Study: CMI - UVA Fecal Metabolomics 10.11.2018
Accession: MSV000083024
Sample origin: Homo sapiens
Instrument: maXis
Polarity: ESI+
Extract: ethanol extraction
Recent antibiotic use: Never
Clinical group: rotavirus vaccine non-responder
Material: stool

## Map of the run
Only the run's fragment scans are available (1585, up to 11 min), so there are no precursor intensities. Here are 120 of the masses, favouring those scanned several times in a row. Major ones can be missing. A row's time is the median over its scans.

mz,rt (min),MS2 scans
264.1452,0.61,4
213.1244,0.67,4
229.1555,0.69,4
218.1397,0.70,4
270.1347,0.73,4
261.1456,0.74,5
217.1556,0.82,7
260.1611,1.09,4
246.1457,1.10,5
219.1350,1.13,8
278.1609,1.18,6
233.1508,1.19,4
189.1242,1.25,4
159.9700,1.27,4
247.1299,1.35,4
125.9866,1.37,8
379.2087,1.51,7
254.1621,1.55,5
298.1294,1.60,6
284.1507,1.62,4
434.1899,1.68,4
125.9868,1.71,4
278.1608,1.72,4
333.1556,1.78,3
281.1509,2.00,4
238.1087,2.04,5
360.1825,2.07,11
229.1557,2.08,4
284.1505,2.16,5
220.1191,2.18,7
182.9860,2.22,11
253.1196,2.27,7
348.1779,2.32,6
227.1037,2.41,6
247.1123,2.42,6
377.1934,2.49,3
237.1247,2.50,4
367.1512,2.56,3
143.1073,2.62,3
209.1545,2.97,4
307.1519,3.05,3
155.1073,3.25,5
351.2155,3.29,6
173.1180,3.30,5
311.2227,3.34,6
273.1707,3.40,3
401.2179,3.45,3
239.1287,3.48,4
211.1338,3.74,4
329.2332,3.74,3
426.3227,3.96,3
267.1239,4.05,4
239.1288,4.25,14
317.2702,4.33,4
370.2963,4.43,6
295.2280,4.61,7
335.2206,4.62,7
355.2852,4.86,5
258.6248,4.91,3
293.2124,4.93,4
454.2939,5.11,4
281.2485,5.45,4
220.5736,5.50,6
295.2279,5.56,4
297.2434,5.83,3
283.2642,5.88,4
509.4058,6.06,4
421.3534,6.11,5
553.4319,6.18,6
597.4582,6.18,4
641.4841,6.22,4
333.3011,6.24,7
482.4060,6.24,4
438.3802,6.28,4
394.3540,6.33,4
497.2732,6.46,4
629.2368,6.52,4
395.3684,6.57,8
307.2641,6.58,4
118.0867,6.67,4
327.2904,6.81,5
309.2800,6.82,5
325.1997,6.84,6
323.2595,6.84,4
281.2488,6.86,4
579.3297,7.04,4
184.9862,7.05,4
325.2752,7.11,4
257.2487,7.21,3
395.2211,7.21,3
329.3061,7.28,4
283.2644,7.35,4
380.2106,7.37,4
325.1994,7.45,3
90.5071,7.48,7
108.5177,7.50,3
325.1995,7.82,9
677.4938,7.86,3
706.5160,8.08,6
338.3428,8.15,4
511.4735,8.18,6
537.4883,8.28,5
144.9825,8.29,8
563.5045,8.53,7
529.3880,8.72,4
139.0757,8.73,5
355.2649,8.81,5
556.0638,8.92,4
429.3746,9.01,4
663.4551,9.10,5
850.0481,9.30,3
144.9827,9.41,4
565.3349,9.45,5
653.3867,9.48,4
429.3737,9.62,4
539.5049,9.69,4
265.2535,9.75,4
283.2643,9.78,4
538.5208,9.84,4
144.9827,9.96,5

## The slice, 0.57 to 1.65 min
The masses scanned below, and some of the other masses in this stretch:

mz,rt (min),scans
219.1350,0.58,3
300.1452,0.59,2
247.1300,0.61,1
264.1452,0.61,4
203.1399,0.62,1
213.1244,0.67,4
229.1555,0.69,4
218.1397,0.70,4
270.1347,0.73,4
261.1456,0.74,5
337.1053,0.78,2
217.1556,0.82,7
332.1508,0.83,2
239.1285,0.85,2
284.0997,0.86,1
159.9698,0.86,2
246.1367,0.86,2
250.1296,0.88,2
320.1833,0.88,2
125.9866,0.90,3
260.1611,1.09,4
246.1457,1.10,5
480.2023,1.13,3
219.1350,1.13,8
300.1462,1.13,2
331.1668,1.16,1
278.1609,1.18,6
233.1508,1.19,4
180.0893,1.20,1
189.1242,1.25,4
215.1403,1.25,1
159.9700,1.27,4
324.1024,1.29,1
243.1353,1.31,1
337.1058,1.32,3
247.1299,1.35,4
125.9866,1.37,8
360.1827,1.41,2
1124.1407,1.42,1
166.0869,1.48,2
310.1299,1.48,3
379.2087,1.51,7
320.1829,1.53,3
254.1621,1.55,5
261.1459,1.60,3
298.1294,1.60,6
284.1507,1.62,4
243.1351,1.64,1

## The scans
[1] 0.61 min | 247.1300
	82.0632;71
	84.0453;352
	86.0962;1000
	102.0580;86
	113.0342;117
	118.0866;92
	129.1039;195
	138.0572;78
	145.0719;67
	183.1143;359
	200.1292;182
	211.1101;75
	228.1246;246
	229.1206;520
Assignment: Ion C10H19N2O5+, likely [M+H]+ of C10H18N2O5; structure open.

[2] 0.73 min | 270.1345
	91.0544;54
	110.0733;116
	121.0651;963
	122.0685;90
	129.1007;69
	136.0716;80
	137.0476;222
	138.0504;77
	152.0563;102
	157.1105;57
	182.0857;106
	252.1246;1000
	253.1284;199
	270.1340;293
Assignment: Ion C13H20NO5+, likely [M+H]+ of C13H19NO5; structure open. Confidence 0.89.
Peaks:
  m/z 91.0544 C7H7+
  m/z 121.0651 C8H9O+
  m/z 137.0476 C7H7NO2+•
  m/z 152.0563 C4H10NO5+
  m/z 252.1246 C13H18NO4+
  m/z 270.1340 C13H20NO5+ precursor

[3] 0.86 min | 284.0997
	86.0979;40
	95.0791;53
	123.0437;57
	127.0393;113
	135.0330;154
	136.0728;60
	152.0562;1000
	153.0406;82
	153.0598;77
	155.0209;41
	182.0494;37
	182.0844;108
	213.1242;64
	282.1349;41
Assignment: Ion C10H14N5O5+, likely [M+H]+ of C10H13N5O5; structure open. Confidence 0.82.
Peaks:
  m/z 123.0437 C7H7O2+
  m/z 127.0393 C6H7O3+
  m/z 136.0728 C3H10N3O3+
  m/z 153.0406 C5H5N4O2+
  m/z 155.0209 C4H3N4O3+

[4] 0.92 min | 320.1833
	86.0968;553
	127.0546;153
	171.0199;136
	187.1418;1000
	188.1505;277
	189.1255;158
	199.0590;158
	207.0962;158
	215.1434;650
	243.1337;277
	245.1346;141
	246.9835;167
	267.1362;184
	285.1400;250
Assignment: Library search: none. Formula: undetermined. By mass alone: 86.0968 C5H12N+. Possible markers: 86.0968 (leucine or isoleucine immonium).

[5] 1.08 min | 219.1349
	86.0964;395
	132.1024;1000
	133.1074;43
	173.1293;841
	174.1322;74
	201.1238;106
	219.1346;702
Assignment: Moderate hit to Serylleucine, CC(C)CC(NC(=O)C(N)CO)C(=O)O; C9H18N2O4 as [M+H]+. The formula is firmer than the structure. Compound class: Carboxylic acids and derivatives.
Peaks:
  m/z 86.0964 C5H12N+
  m/z 132.1024 C6H14NO2+
  m/z 173.1293 C8H17N2O2+
  m/z 201.1238 C9H17N2O3+
  m/z 219.1346 C9H19N2O4+ precursor

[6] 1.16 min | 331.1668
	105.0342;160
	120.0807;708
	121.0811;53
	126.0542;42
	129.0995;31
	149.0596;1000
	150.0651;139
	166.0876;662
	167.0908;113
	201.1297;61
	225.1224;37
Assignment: Tentatively Phenylalanine, NC(Cc1ccccc1)C(=O)O (C9H11NO2, [2M+H]+). Another ion of the same compound would help confirm this. Confidence 0.61.
Peaks:
  m/z 105.0342 C7H5O+
  m/z 120.0807 C8H10N+
  m/z 149.0596 C9H9O2+
  m/z 166.0876 C9H12NO2+

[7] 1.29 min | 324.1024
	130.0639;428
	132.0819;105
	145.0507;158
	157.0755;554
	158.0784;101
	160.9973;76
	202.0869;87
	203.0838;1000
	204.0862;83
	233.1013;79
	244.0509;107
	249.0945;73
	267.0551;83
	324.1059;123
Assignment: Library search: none. Formula: undetermined. By mass alone: 132.0819 C9H10N+.

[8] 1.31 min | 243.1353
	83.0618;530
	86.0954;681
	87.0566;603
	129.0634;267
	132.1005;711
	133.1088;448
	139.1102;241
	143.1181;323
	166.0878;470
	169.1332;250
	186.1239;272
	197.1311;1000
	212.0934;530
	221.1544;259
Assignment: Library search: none. Formula: undetermined. Precursor loses CH5N to 212.0934.

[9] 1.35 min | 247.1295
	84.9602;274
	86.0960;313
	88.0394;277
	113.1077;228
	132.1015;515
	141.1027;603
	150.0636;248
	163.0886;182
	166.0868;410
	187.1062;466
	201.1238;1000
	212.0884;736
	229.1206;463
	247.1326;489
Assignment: Ion C10H19N2O5+, likely [M+H]+ of C10H18N2O5; structure open.

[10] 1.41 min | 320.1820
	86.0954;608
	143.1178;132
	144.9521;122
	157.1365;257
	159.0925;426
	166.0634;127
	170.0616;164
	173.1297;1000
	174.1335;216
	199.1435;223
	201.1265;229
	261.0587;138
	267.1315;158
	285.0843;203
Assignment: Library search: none. Formula: undetermined.

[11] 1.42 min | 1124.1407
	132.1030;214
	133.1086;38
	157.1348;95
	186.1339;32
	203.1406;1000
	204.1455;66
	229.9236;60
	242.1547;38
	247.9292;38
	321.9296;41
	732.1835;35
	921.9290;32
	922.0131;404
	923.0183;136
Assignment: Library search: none. Formula: undetermined. By mass alone: 157.1348 C8H17N2O+, 132.1030 C6H14NO2+.

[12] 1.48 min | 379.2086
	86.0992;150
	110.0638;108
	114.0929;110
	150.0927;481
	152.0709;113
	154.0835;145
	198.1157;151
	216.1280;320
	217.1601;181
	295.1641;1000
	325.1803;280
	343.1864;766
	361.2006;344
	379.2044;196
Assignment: Best ion formula, uncertain: C16H31N2O8+. Confidence 0.78.
Peaks:
  m/z 152.0709 C8H10NO2+
  m/z 198.1157 C13H14N2+•
  m/z 217.1601 C15H21O+
  m/z 343.1864 C16H27N2O6+
  m/z 379.2044 C16H31N2O8+ precursor

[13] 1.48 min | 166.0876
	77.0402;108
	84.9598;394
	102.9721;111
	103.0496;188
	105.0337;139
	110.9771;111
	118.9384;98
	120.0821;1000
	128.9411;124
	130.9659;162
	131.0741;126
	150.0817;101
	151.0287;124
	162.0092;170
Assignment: Best ion formula, uncertain: C9H12NO2+. Much of the strong signal is not assigned to this ion.

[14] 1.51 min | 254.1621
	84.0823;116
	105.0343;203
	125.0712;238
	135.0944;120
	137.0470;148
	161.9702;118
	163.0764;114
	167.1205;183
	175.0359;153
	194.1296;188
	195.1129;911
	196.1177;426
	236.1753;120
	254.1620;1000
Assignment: Best ion formula, uncertain: C11H20N5O2+. Confidence 0.65.
Peaks:
  m/z 105.0343 C7H5O+
  m/z 125.0712 C6H9N2O+
  m/z 137.0470 C5H5N4O+
  m/z 194.1296 C10H16N3O+
  m/z 195.1129 C10H15N2O2+
  m/z 254.1620 C11H20N5O2+ precursor
Structure candidates for C11H19N5O2 [M+H]+, most likely first:
  Verpacamide A, NC(N)=NCCCC1NC(=O)C2CCCN2C1=O 38%
  not listed 62%

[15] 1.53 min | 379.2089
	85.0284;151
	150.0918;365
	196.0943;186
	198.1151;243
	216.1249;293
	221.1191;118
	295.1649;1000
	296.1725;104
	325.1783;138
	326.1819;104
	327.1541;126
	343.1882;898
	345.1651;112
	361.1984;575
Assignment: Best ion formula, uncertain: C16H31N2O8+. A better scan would help confirm this. Confidence 0.77.
Peaks:
  m/z 85.0284 C4H5O2+
  m/z 150.0918 C9H12NO+
  m/z 198.1151 C13H14N2+•
  m/z 295.1649 C15H23N2O4+
  m/z 296.1725 C12H26NO7+
  m/z 325.1783 C16H25N2O5+
  m/z 326.1819 C13H28NO8+
  m/z 343.1882 C16H27N2O6+
  m/z 345.1651 C15H25N2O7+
  m/z 361.1984 C16H29N2O7+

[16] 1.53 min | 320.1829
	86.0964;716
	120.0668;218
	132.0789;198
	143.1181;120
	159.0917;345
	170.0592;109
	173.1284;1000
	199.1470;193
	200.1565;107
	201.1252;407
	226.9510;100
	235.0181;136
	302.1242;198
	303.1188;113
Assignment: Best ion formula, uncertain: C13H26N3O6+. Confidence 0.57.
Peaks:
  m/z 86.0964 C5H12N+
  m/z 120.0668 C4H10NO3+
  m/z 143.1181 C7H15N2O+
  m/z 159.0917 C10H11N2+
  m/z 173.1284 C8H17N2O2+
Structure candidates for C13H25N3O6 [M+H]+, most likely first:
  Ser-Leu-Thr, CC(C)CC(NC(=O)C(N)CO)C(=O)NC(C(=O)O)C(C)O 15%
  Ser-Ile-Thr, CCC(C)C(NC(=O)C(N)CO)C(=O)NC(C(=O)O)C(C)O 12%
  Leu-Ser-Thr, CC(C)CC(N)C(=O)NC(CO)C(=O)NC(C(=O)O)C(C)O 4%
  not listed 69%

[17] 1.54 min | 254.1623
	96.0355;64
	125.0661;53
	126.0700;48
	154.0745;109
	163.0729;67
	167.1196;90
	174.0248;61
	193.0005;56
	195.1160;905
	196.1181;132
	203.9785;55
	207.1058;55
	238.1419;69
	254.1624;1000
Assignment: Best ion formula, uncertain: C11H20N5O2+. A better scan would help confirm this.

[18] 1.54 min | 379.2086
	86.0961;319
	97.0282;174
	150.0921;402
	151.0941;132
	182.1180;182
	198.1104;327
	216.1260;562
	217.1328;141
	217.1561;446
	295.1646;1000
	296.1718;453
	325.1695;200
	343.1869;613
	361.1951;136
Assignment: Best ion formula, uncertain: C16H31N2O8+. Confidence 0.59.
Peaks:
  m/z 86.0961 C5H12N+
  m/z 97.0282 C5H5O2+
  m/z 150.0921 C9H12NO+
  m/z 182.1180 C10H16NO2+
  m/z 216.1260 C13H16N2O+•
  m/z 217.1561 C10H21N2O3+
  m/z 295.1646 C15H23N2O4+
  m/z 296.1718 C12H26NO7+
  m/z 343.1869 C16H27N2O6+

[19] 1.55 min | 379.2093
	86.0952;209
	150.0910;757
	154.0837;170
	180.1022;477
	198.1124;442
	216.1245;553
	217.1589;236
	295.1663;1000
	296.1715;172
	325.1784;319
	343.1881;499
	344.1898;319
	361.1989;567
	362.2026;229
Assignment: Best ion formula, uncertain: C16H31N2O8+. A better scan would help confirm this. Confidence 0.77.
Peaks:
  m/z 150.0910 C9H12NO+
  m/z 180.1022 C10H14NO2+
  m/z 198.1124 C10H16NO3+
  m/z 216.1245 C10H18NO4+
  m/z 217.1589 C15H21O+
  m/z 295.1663 C15H23N2O4+
  m/z 343.1881 C16H27N2O6+
  m/z 361.1989 C16H29N2O7+

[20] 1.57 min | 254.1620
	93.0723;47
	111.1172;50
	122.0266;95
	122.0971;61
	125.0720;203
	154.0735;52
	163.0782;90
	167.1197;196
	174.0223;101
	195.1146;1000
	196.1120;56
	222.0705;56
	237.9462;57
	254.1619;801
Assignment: Best ion formula, uncertain: C11H20N5O2+. A better scan would help confirm this.

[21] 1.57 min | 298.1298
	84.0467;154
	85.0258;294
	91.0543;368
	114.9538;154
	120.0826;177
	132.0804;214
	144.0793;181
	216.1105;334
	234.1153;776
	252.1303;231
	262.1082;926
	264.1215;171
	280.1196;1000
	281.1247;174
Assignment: The ion is C14H20NO6+.

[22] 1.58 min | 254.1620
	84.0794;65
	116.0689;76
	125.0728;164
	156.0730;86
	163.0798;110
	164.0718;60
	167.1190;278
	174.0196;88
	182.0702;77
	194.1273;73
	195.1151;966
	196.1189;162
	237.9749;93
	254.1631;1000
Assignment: Ion C11H20N5O2+, likely [M+H]+ of C11H19N5O2; structure open.

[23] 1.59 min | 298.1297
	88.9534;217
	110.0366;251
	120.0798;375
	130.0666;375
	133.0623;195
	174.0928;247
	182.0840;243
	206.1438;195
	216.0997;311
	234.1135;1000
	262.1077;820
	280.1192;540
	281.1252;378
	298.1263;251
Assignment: The ion is C14H20NO6+.

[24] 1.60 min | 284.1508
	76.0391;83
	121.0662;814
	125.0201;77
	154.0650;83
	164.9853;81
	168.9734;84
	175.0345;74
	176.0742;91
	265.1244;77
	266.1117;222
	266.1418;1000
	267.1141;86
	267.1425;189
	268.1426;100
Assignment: Best ion formula, uncertain: C14H22NO5+. A better scan would help confirm this.

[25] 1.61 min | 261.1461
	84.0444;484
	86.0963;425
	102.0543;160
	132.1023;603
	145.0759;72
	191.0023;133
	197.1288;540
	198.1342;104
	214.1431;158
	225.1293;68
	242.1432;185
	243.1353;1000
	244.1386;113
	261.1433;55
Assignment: [M+H]+ of C11H20N2O5; a weak lead is Glu-Leu, CC(C)CC(NC(=O)C(N)CCC(=O)O)C(=O)O or something close to it. Confidence 0.53. Likely class: Carboxylic acids and derivatives.
Peaks:
  m/z 84.0444 C4H6NO+
  m/z 86.0963 C5H12N+
  m/z 102.0543 C4H8NO2+
  m/z 132.1023 C6H14NO2+
  m/z 145.0759 C9H9N2+
  m/z 197.1288 C10H17N2O2+
  m/z 243.1353 C11H19N2O4+
  m/z 261.1433 C11H21N2O5+ precursor

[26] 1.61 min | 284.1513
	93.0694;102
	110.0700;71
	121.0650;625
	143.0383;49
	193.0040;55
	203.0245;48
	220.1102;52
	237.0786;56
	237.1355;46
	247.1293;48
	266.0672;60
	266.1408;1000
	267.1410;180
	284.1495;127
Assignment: Best ion formula, uncertain: C14H22NO5+. A better scan would help confirm this.

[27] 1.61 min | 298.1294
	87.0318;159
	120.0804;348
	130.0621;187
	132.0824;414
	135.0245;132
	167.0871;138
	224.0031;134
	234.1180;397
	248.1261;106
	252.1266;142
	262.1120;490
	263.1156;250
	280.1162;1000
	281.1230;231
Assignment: The ion is C14H20NO6+.

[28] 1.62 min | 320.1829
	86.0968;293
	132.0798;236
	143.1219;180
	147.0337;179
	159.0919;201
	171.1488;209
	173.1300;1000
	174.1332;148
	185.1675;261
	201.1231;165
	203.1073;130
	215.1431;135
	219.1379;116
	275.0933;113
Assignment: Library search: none. Formula: undetermined. By mass alone: 159.0919 C10H11N2+, 86.0968 C5H12N+. Possible markers: 159.0919 (tryptophan immonium), 86.0968 (leucine or isoleucine immonium).

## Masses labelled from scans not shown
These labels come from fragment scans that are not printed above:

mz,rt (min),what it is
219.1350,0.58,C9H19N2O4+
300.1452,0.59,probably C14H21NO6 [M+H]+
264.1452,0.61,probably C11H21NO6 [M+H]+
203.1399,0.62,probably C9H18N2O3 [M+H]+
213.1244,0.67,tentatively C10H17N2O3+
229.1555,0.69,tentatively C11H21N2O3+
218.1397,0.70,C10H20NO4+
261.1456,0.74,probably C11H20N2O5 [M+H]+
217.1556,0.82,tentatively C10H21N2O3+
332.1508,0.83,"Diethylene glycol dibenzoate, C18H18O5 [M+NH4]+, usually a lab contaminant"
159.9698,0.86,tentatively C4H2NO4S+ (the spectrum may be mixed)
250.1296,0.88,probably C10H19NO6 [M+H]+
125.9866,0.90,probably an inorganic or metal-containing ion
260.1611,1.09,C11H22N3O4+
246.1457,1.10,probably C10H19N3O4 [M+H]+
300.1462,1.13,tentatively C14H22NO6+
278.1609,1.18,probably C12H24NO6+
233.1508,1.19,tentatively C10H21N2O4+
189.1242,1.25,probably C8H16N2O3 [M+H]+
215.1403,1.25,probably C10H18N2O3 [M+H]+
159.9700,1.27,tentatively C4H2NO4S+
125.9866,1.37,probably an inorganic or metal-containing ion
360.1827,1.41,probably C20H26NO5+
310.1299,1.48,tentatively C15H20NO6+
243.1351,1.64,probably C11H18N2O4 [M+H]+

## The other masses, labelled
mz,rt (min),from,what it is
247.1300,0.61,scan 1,probably C10H18N2O5 [M+H]+
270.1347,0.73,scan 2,probably C13H19NO5 [M+H]+
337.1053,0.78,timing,"probably [M+Na]+ of the molecule that gives 332.1508 (Diethylene glycol dibenzoate), usually a lab contaminant"
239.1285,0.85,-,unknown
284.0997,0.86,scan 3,probably C10H13N5O5 [M+H]+
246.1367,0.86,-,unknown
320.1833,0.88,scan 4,unknown
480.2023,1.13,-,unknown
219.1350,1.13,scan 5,"tentatively Serylleucine or an isomer, C9H18N2O4 [M+H]+"
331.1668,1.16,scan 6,"tentatively Phenylalanine, C9H11NO2 [2M+H]+"
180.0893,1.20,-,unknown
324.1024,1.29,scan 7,unknown
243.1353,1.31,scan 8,unknown
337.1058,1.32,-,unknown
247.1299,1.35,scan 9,probably C10H18N2O5 [M+H]+
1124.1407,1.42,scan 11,unknown
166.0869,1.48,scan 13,tentatively C9H12NO2+ (the spectrum may be mixed)
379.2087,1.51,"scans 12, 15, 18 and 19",tentatively C16H31N2O8+
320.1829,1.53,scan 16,tentatively C13H26N3O6+
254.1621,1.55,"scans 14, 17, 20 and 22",probably C11H19N5O2 [M+H]+
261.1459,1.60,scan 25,"tentatively Glu-Leu or an isomer, C11H20N2O5 [M+H]+"
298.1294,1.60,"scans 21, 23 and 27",probably C14H20NO6+
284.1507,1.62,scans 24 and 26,tentatively C14H22NO5+

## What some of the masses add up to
- At 0.83 min, 2 masses probably come from one molecule, Diethylene glycol dibenzoate (C18H18O5), usually a lab contaminant: 332.1508 [M+NH4]+ and 337.1053 [M+Na]+.